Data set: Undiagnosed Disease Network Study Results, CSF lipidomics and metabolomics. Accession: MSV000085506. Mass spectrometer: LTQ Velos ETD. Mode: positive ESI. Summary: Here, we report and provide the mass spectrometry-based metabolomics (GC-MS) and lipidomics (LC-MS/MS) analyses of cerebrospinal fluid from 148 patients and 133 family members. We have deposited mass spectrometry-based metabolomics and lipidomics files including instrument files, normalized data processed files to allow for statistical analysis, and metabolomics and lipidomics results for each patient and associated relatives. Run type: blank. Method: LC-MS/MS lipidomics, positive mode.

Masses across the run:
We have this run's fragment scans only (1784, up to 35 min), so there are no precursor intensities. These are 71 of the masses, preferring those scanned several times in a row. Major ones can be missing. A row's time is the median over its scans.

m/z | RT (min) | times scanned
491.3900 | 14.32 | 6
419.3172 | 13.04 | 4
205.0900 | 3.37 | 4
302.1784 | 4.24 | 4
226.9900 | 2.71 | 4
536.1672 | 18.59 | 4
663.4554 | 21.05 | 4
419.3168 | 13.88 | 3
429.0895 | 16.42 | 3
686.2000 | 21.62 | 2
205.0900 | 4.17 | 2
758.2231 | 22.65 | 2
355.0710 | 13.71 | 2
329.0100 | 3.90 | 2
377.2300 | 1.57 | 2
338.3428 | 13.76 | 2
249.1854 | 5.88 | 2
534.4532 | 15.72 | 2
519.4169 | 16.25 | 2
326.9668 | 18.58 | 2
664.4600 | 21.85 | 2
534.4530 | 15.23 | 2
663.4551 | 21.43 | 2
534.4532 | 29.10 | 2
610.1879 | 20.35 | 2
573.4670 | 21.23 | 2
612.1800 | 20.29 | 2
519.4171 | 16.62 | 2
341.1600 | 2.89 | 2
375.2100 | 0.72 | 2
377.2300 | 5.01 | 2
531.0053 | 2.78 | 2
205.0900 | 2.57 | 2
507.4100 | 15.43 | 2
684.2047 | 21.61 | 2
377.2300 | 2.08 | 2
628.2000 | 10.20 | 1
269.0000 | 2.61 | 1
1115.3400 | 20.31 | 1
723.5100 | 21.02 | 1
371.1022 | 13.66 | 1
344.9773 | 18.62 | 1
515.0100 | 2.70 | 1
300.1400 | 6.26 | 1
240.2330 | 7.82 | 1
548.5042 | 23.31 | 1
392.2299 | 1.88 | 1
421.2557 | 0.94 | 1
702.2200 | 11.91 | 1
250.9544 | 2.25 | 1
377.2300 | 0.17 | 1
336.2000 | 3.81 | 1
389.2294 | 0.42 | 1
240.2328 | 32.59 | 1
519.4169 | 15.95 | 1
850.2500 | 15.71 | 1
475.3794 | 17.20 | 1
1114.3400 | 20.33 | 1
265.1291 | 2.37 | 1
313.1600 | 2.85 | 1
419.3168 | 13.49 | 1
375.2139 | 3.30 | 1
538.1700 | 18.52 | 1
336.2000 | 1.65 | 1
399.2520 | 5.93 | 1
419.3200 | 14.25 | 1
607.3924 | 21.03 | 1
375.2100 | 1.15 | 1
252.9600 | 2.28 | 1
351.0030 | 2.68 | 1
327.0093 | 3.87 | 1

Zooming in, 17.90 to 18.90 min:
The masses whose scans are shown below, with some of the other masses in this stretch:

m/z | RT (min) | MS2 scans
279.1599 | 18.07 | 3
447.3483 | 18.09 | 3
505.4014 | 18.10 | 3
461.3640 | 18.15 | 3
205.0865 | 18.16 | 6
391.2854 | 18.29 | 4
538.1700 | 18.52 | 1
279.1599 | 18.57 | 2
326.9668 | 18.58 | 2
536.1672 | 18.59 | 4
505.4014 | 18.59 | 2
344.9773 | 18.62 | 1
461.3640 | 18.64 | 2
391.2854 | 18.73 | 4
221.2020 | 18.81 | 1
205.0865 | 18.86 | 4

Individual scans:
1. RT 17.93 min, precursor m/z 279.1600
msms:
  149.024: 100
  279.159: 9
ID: Likely formula C16H22O4 ([M+H]+, ion C16H23O4+). Likely class: Benzene and substituted derivatives.
Annotated peaks: 149.024 = C8H5O3+ | 279.159 = C16H23O4+ precursor
Ranked candidates for C16H22O4 [M+H]+: Diisobutyl phthalate, CC(C)COC(=O)c1ccccc1C(=O)OCC(C)C, p=0.26 | Octyl hydrogen phthalate, CCCCCCCCOC(=O)c1ccccc1C(=O)O, p=0.05 | Dibutyl phthalate, CCCCOC(=O)c1ccccc1C(=O)OCCCC, p=0.05 | not listed, p=0.64

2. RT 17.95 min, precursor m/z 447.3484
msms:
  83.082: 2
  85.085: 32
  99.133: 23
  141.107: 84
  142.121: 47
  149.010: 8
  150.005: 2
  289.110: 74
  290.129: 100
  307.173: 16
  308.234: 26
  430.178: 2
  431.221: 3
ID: Ion formula probably C28H47O4+. This scan alone may not settle the call. Some main peaks are unassigned, so the spectrum may be mixed.

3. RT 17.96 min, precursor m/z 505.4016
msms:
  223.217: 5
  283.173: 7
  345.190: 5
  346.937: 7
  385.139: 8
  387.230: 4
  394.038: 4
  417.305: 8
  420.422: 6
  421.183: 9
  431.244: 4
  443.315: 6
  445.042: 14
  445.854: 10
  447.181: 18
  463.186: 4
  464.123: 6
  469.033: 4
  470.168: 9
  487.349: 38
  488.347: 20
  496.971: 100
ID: Ion formula probably C30H53N2O4+. This scan alone may not settle the call. Some main peaks are unassigned, so the spectrum may be mixed.

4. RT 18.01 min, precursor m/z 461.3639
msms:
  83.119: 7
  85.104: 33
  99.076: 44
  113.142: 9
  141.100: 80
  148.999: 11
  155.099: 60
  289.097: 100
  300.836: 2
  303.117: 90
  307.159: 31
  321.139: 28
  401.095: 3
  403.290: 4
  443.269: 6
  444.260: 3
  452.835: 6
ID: Composition C29H49O4+; not identified further. This scan alone may not settle the call. Some main peaks are unassigned, so the spectrum may be mixed.

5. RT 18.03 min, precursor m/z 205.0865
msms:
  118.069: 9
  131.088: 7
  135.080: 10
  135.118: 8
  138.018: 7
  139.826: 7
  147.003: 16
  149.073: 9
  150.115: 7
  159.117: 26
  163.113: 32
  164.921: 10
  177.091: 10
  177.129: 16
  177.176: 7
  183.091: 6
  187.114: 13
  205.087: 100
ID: Ion formula probably C12H13O3+. This scan alone may not settle the call.

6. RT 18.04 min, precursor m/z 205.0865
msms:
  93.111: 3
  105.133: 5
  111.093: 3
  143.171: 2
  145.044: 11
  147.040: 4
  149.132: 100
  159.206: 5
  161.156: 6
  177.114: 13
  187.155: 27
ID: Ion formula probably C12H13O3+. This scan alone may not settle the call. Some main peaks are unassigned, so the spectrum may be mixed.

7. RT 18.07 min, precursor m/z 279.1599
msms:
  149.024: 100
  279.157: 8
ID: Tentatively Dibutyl phthalate, CCCCOC(=O)c1ccccc1C(=O)OCCCC or a related isomer (C16H22O4, [M+H]+). Likely class: Benzene and substituted derivatives.
Annotated peaks: 149.024 = C8H5O3+ | 279.157 = C16H23O4+ precursor

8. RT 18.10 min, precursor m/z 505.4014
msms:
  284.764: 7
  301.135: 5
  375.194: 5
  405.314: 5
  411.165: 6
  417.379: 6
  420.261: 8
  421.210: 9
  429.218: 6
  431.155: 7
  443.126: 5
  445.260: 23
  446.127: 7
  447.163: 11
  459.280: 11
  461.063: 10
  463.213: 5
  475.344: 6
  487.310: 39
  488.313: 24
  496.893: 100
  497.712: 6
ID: Ion formula probably C30H53N2O4+. This scan alone may not settle the call. Some main peaks are unassigned, so the spectrum may be mixed.

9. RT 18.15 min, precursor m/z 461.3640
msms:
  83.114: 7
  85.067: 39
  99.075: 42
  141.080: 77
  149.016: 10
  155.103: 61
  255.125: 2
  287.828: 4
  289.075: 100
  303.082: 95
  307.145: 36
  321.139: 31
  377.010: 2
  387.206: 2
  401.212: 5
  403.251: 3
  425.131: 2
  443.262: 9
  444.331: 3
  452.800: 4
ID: Composition C29H49O4+; not identified further. This scan alone may not settle the call. Some main peaks are unassigned, so the spectrum may be mixed.

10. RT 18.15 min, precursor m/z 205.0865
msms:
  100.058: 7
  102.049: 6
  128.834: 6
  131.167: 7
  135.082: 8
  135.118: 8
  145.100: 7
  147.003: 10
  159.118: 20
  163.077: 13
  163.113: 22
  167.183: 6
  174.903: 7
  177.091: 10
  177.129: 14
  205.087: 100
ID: Ion formula probably C12H13O3+. This scan alone may not settle the call.

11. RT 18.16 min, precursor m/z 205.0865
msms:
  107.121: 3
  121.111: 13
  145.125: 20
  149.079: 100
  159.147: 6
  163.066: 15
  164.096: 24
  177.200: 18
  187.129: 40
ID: Ion formula probably C12H13O3+. This scan alone may not settle the call. Some main peaks are unassigned, so the spectrum may be mixed.

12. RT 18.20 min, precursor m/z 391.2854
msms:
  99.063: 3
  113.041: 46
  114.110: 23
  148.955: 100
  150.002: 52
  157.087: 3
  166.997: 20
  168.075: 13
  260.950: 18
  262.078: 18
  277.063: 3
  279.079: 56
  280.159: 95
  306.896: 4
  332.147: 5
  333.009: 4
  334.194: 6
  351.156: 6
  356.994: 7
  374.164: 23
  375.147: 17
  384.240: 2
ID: Ion formula probably C24H39O4+. This scan alone may not settle the call. Some main peaks are unassigned, so the spectrum may be mixed.

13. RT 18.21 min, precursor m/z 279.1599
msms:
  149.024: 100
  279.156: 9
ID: Likely formula C16H22O4 ([M+H]+, ion C16H23O4+). Likely class: Benzene and substituted derivatives.
Annotated peaks: 149.024 = C8H5O3+ | 279.156 = C16H23O4+ precursor
Ranked candidates for C16H22O4 [M+H]+: Dibutyl phthalate, CCCCOC(=O)c1ccccc1C(=O)OCCCC, p=0.26 | Octyl hydrogen phthalate, CCCCCCCCOC(=O)c1ccccc1C(=O)O, p=0.06 | Diisobutyl phthalate, CC(C)COC(=O)c1ccccc1C(=O)OCC(C)C, p=0.06 | not listed, p=0.62

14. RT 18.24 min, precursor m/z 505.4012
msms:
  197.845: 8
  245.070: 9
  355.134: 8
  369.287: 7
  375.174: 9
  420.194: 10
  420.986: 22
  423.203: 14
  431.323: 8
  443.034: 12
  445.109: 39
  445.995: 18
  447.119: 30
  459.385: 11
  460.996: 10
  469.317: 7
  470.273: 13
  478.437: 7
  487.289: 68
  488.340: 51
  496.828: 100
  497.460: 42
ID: Ion formula probably C30H53N2O4+. This scan alone may not settle the call. Some main peaks are unassigned, so the spectrum may be mixed.

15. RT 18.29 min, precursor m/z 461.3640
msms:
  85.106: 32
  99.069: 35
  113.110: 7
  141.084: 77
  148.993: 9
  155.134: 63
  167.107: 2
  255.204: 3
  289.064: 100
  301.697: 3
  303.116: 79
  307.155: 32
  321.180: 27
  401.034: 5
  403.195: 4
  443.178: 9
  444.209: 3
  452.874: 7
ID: Ion formula probably C29H49O4+. This scan alone may not settle the call. Some main peaks are unassigned, so the spectrum may be mixed.

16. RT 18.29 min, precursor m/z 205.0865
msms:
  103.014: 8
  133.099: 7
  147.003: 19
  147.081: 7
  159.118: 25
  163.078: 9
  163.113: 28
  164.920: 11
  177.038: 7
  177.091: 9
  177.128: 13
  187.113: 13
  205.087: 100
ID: Ion formula probably C12H13O3+. This scan alone may not settle the call.

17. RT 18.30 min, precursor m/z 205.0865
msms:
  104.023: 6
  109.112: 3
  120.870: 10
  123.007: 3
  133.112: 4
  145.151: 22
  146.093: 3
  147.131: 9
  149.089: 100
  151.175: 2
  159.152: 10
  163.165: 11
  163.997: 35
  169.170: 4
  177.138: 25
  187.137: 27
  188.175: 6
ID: Ion formula probably C12H13O3+. This scan alone may not settle the call. Some main peaks are unassigned, so the spectrum may be mixed.

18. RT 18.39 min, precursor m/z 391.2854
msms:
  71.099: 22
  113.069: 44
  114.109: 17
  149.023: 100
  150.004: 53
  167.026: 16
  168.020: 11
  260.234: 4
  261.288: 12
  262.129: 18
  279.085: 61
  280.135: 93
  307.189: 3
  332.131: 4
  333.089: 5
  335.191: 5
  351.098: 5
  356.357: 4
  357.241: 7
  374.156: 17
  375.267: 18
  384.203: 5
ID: Ion formula probably C24H39O4+. Some main peaks are unassigned, so the spectrum may be mixed.

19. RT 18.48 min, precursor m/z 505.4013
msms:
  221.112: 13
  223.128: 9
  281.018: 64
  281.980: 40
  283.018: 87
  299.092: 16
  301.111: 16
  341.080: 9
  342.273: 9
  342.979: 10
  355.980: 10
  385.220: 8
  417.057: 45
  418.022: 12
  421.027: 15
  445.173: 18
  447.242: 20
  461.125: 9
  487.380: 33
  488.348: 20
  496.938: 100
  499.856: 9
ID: Ion formula probably C30H53N2O4+. This scan alone may not settle the call. Some main peaks are unassigned, so the spectrum may be mixed.

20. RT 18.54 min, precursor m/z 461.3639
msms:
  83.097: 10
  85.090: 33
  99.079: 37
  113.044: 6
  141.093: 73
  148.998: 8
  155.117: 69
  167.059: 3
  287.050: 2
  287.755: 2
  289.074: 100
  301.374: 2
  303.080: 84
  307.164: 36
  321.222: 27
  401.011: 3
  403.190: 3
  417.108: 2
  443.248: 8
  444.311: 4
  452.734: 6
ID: Ion formula probably C29H49O4+. This scan alone may not settle the call. Some main peaks are unassigned, so the spectrum may be mixed.

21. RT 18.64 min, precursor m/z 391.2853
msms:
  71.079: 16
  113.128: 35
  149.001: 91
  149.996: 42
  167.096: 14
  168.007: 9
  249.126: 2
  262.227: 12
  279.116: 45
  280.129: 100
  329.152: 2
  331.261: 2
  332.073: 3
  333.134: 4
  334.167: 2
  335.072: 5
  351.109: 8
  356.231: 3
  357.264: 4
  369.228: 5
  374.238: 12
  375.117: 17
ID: Ion formula probably C24H39O4+. Some main peaks are unassigned, so the spectrum may be mixed.

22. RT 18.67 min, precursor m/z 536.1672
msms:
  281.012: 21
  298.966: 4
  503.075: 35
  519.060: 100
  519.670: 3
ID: Likely siloxane background ion. This scan alone may not settle the call.

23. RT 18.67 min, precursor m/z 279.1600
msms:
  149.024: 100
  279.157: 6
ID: Likely formula C16H22O4 ([M+H]+, ion C16H23O4+). Likely class: Benzene and substituted derivatives.
Annotated peaks: 149.024 = C8H5O3+ | 279.157 = C16H23O4+ precursor
Ranked candidates for C16H22O4 [M+H]+: Dibutyl phthalate, CCCCOC(=O)c1ccccc1C(=O)OCCCC, p=0.26 | Diisobutyl phthalate, CC(C)COC(=O)c1ccccc1C(=O)OCC(C)C, p=0.05 | Octyl hydrogen phthalate, CCCCCCCCOC(=O)c1ccccc1C(=O)O, p=0.05 | not listed, p=0.64

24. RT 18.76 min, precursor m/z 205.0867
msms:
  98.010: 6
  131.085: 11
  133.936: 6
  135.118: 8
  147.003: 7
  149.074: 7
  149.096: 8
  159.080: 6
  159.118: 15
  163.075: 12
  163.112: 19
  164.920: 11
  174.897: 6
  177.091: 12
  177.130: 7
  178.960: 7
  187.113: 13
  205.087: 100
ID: Ion formula probably C12H13O3+. This scan alone may not settle the call.

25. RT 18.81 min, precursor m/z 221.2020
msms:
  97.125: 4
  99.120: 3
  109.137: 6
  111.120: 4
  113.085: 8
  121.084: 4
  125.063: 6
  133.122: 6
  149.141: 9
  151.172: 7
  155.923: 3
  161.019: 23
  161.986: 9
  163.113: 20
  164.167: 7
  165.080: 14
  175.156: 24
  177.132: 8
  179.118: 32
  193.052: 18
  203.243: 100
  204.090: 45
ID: Unknown.

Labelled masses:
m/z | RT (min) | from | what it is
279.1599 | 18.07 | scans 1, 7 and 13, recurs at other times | tentatively Dibutyl phthalate or an isomer, C16H22O4 [M+H]+, usually a lab contaminant (perhaps background, or a peak's tail)
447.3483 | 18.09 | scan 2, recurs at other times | tentatively C28H47O4+ (the spectrum may be mixed) (perhaps background, or a peak's tail)
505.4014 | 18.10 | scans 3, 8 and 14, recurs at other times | tentatively C30H53N2O4+ (the spectrum may be mixed) (perhaps background, or a peak's tail)
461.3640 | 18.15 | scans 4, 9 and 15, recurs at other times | probably C29H49O4+ (the spectrum may be mixed) (perhaps background, or a peak's tail)
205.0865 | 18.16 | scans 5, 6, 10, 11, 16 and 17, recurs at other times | tentatively C12H13O3+ (perhaps background, or a peak's tail)
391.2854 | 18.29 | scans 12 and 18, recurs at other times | tentatively C24H39O4+ (the spectrum may be mixed) (perhaps background, or a peak's tail)
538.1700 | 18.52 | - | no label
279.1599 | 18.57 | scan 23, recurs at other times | probably C16H22O4 [M+H]+ (perhaps background, or a peak's tail)
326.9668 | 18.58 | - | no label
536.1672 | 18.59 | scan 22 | probably a siloxane background ion
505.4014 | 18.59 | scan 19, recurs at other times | tentatively C30H53N2O4+ (the spectrum may be mixed) (perhaps background, or a peak's tail)
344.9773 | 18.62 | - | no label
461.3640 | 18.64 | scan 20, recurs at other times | tentatively C29H49O4+ (the spectrum may be mixed) (perhaps background, or a peak's tail)
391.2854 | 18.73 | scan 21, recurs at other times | tentatively C24H39O4+ (the spectrum may be mixed) (perhaps background, or a peak's tail)
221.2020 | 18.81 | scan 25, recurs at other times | no label (perhaps background, or a peak's tail)
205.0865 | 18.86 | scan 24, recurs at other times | tentatively C12H13O3+ (perhaps background, or a peak's tail)